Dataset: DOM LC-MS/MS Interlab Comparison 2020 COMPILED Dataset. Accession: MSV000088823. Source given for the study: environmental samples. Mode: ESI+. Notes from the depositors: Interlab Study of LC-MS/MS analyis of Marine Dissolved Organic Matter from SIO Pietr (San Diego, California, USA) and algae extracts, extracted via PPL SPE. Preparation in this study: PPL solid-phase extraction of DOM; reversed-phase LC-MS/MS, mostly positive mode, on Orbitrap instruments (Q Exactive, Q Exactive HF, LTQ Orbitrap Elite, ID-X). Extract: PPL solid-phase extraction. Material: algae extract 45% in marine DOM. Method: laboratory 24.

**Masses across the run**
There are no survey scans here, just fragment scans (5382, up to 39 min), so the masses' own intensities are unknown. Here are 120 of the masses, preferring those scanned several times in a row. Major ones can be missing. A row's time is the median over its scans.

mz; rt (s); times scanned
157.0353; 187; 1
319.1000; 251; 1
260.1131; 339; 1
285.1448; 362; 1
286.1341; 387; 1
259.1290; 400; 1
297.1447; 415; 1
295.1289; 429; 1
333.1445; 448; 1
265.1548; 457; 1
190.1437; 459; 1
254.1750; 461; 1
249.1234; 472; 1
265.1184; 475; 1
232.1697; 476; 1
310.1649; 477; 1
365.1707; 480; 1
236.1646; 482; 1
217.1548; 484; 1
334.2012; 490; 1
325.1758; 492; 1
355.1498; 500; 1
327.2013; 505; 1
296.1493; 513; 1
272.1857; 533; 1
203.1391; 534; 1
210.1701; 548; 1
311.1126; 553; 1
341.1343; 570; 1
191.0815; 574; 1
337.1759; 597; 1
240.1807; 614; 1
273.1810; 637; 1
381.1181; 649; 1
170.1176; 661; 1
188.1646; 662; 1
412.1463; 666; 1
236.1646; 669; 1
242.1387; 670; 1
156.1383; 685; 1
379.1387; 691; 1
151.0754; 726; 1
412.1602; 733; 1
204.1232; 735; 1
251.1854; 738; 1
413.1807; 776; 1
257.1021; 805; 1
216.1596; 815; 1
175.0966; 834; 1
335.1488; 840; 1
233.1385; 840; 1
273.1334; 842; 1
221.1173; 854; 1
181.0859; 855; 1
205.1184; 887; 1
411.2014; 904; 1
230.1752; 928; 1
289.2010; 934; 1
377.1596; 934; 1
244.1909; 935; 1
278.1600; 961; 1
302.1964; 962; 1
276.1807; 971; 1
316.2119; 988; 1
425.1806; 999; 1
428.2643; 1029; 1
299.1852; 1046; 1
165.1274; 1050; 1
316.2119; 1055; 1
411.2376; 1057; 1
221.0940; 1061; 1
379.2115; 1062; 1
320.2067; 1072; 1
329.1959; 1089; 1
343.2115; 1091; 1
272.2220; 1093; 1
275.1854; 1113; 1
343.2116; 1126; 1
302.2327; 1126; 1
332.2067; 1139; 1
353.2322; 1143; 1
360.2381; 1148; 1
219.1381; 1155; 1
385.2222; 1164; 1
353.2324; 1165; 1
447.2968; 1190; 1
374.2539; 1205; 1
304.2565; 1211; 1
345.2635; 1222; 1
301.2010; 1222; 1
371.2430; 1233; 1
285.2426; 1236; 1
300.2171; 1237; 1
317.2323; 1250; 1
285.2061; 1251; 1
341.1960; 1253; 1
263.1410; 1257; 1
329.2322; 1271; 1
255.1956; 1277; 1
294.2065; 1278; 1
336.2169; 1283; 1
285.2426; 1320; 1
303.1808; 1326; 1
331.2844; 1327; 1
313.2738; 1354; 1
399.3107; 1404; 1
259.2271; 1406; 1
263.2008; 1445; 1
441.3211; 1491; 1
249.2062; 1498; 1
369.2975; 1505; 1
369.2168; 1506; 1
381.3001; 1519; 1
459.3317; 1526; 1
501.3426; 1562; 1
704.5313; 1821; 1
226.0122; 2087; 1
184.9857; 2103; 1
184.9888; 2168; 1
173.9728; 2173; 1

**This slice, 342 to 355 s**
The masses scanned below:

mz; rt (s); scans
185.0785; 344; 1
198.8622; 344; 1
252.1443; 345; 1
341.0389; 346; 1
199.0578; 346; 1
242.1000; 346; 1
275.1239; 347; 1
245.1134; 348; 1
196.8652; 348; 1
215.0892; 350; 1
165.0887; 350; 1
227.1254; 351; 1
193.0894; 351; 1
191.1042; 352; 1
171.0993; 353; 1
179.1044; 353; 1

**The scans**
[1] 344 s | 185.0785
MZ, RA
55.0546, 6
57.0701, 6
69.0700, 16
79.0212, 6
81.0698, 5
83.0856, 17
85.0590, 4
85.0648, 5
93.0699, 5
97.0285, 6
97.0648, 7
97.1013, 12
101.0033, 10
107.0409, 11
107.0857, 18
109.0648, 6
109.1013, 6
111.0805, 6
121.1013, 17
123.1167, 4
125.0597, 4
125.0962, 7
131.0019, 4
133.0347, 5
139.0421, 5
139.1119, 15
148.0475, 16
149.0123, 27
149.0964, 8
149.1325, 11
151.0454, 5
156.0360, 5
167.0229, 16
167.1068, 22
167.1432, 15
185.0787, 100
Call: Best ion formula, uncertain: C7H14NaO4+.

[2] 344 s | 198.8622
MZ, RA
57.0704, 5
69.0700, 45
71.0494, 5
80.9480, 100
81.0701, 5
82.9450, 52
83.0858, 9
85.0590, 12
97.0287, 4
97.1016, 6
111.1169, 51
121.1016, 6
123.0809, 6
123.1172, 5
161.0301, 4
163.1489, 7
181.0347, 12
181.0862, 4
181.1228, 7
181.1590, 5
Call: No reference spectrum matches. No confident formula.

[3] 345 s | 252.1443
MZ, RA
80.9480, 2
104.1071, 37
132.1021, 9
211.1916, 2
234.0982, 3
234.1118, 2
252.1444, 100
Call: C10H22NO6+; most likely C10H22NO6 as [M]+. No structure assigned. (p = 0.78).
Structure candidates for C10H22NO6 [M]+, most likely first: C[N+](C)(C)CCOC(=O)C(O)C(O)C(O)CO (in silico) 0.20; not listed 0.80
Fragment ions: m/z 104.1071 C5H14NO+ loss of C5H8O5; m/z 132.1021 C6H14NO2+ loss of C4H8O4; m/z 252.1444 precursor

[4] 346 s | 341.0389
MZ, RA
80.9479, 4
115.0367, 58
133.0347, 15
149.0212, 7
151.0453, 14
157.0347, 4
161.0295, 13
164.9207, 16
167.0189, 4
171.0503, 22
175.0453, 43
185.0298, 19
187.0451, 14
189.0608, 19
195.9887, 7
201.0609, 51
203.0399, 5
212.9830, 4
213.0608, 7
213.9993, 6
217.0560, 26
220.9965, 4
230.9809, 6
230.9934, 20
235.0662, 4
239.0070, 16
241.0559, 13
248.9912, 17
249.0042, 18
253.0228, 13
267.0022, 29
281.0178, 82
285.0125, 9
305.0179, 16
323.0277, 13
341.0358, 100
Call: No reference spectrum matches. No confident formula. Neutral losses: H2O to 323.0277, 2 H2O to 305.0179, C2H4O2 to 281.0178.

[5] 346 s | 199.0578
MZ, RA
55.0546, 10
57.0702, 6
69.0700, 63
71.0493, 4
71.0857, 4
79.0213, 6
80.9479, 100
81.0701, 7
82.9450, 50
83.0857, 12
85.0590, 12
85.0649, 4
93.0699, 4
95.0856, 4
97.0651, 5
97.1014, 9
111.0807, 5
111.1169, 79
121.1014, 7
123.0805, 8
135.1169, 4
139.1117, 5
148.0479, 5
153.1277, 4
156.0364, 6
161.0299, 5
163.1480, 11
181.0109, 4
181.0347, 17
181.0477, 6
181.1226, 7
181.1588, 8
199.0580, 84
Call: Best ion formula, uncertain: C7H12NaO5+. Much of the strong signal is not assigned to this ion.

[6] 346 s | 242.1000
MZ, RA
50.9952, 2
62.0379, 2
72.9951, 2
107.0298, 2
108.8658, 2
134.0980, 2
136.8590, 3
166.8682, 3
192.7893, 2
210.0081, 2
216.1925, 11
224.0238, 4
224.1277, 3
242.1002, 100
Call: Best ion formula, uncertain: C9H17NNaO5+. This ion alone may not settle the call.

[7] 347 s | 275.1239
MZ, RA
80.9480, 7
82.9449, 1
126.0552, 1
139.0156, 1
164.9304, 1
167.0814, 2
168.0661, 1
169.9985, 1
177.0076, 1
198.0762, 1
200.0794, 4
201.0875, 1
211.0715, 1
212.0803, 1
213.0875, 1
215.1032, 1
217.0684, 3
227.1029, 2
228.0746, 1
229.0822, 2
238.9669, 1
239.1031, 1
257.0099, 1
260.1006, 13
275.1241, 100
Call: C11H19N2O6+; most likely C11H18N2O6 as [M+H]+. No structure assigned. (p = 0.94). Likely class: Carboxylic acids and derivatives.
Fragment ions: m/z 126.0552 C6H8NO2+ loss of C5H11NO4; m/z 167.0814 C8H11N2O2+ loss of C3H8O4; m/z 168.0661 C8H10NO3+ loss of C3H9NO3; m/z 198.0762 C9H12NO4+ loss of C2H7NO2; m/z 200.0794 C8H12N2O4+•; m/z 201.0875 C8H13N2O4+ loss of C3H6O2; m/z 211.0715 C9H11N2O4+; m/z 213.0875 C9H13N2O4+ loss of C2H6O2; m/z 215.1032 C9H15N2O4+ loss of C2H4O2; m/z 227.1029 C10H15N2O4+ loss of CH4O2; m/z 229.0822 C9H13N2O5+ loss of C2H6O; m/z 239.1031 C11H15N2O4+ loss of 2 H2O; m/z 260.1006 C10H16N2O6+•; m/z 275.1241 precursor

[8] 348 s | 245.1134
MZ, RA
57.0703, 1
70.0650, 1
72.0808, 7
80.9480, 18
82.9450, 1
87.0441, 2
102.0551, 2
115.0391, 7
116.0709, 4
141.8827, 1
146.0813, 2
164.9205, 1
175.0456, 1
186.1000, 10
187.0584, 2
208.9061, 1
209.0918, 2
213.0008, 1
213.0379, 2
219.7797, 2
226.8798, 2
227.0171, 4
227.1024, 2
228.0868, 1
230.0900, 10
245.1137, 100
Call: The ion is C10H17N2O5+. (p = 0.99).
Fragment ions: m/z 57.0703 C4H9+ loss of C6H8N2O5; m/z 70.0650 C4H8N+ loss of C6H9NO5; m/z 72.0808 C4H10N+ loss of C6H7NO5; m/z 87.0441 C4H7O2+ loss of C6H10N2O3; m/z 102.0551 C4H8NO2+ loss of C6H9NO3; m/z 115.0391 C5H7O3+ loss of C5H10N2O2; m/z 116.0709 C5H10NO2+ loss of C5H7NO3; m/z 146.0813 C6H12NO3+ loss of C4H5NO2; m/z 209.0918 C10H13N2O3+ loss of 2 H2O; m/z 227.1024 C10H15N2O4+ loss of H2O; m/z 228.0868 C10H14NO5+ loss of NH3; m/z 230.0900 C9H14N2O5+•; m/z 245.1137 precursor

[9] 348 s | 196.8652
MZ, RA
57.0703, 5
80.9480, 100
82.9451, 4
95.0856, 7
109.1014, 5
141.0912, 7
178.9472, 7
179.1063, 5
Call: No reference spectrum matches. No confident formula.

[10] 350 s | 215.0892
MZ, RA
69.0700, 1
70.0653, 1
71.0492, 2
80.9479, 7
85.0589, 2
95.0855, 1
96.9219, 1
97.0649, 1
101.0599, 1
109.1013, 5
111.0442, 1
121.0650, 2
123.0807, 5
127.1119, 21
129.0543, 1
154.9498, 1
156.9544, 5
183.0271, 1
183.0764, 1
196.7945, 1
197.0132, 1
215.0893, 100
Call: Best ion formula, uncertain: C8H16NaO5+. This spectrum alone may not be enough to confirm it. (p = 0.74).
Fragment ions: m/z 69.0700 C5H9+ loss of C3H7NaO5; m/z 71.0492 C4H7O+ loss of C4H9NaO4; m/z 95.0855 C7H11+; m/z 97.0649 C6H9O+; m/z 101.0599 C5H9O2+ loss of C3H7NaO3; m/z 111.0442 C6H7O2+; m/z 121.0650 C8H9O+; m/z 123.0807 C8H11O+; m/z 129.0543 C6H9O3+; m/z 215.0893 precursor

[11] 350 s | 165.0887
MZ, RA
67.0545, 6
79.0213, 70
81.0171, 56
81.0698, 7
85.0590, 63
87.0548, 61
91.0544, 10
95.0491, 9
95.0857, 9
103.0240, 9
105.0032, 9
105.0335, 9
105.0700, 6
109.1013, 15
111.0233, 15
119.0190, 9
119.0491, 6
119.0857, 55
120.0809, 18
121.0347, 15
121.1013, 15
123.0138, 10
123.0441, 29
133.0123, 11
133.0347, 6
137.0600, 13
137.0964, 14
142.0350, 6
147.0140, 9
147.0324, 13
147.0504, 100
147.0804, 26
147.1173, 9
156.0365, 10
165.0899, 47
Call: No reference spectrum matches. No confident formula. By mass alone: 120.0809 C8H10N+, 109.1013 C8H13+, 95.0857 C7H11+, 95.0491 C6H7O+, 91.0544 C7H7+, 81.0698 C6H9+, 67.0545 C5H7+. Often a marker: 120.0809 (phenylalanine immonium); isomers are possible.

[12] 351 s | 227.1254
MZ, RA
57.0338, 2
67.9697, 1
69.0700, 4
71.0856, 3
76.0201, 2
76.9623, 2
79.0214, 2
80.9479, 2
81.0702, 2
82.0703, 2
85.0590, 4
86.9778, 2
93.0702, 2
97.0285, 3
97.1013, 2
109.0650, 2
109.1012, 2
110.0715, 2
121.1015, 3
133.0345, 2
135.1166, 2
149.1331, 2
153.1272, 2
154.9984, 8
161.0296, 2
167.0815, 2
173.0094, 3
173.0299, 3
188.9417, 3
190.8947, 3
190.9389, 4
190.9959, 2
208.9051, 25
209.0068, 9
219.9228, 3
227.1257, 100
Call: Best ion formula, uncertain: C10H20NaO4+.

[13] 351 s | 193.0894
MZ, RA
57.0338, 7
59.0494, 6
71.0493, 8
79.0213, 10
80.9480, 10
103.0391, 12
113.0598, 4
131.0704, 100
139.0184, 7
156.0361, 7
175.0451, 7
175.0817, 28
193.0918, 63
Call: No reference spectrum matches. Candidate ion formulas, none certain: C8H17O3S+, score 0.83. Top candidate: [M+H]+ of C8H16O3S. Assuming C8H17O3S+: assigned ions: 131.0704 C6H11O3+, 113.0598 C6H9O2+, 103.0391 C4H7O3+, 79.0213 C2H7OS+, 71.0493 C4H7O+, 59.0494 C3H7O+, 57.0338 C3H5O+.

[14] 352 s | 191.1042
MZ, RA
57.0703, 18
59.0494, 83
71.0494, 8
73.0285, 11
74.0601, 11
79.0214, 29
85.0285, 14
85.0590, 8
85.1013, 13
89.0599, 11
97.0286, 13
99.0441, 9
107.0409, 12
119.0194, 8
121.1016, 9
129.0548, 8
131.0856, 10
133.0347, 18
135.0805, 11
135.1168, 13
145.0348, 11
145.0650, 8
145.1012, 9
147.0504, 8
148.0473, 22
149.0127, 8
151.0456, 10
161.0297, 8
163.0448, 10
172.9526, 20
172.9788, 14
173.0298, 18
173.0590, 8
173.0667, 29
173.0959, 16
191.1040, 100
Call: Best ion formula, uncertain: C10H16NaO2+. A better scan would help confirm this.

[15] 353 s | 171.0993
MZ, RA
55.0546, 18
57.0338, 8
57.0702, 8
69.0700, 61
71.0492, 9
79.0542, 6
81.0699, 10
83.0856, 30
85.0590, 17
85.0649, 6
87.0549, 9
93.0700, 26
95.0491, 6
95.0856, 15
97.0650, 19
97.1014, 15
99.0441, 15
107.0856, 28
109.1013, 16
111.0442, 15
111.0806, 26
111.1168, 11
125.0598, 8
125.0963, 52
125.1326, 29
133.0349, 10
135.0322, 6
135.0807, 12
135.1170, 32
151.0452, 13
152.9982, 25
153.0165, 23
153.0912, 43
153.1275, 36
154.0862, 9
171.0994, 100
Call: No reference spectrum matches. No confident formula. By mass alone: 125.0598 C7H9O2+, 111.0442 C6H7O2+, 99.0441 C5H7O2+, 97.0650 C6H9O+, 95.0491 C6H7O+, 57.0702 C4H9+.

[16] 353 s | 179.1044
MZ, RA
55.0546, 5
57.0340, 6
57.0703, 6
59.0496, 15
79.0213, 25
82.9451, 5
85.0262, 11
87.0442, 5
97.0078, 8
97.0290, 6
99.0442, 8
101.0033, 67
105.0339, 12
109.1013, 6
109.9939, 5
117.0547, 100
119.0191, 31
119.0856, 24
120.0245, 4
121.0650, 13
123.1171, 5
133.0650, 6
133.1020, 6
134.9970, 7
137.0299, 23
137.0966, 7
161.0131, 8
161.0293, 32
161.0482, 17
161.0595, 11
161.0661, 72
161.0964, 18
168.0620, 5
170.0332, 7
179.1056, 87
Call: C11H15O2+; most likely C11H14O2 as [M+H]+. No structure assigned.

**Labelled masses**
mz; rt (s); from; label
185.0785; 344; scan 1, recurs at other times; tentatively C7H14NaO4+ (perhaps background, or a peak's tail)
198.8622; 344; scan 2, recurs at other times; unassigned (perhaps background, or a peak's tail)
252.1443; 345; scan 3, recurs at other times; probably C10H22NO6 [M]+ (perhaps background, or a peak's tail)
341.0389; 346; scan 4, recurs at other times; unassigned (perhaps background, or a peak's tail)
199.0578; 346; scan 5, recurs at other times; tentatively C7H12NaO5+ (the spectrum may be mixed) (perhaps background, or a peak's tail)
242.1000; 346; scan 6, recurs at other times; tentatively C9H17NNaO5+ (perhaps background, or a peak's tail)
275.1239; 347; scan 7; probably C11H18N2O6 [M+H]+
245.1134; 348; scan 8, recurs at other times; C10H17N2O5+ (perhaps background, or a peak's tail)
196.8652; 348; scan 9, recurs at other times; unassigned (perhaps background, or a peak's tail)
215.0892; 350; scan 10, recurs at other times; tentatively C8H16NaO5+ (perhaps background, or a peak's tail)
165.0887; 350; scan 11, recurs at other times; unassigned (perhaps background, or a peak's tail)
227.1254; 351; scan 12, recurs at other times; tentatively C10H20NaO4+ (perhaps background, or a peak's tail)
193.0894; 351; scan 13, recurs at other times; unassigned (perhaps background, or a peak's tail)
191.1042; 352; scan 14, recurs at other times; tentatively C10H16NaO2+ (perhaps background, or a peak's tail)
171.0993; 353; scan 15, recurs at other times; unassigned (perhaps background, or a peak's tail)
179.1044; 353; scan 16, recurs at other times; probably C11H14O2 [M+H]+ (perhaps background, or a peak's tail)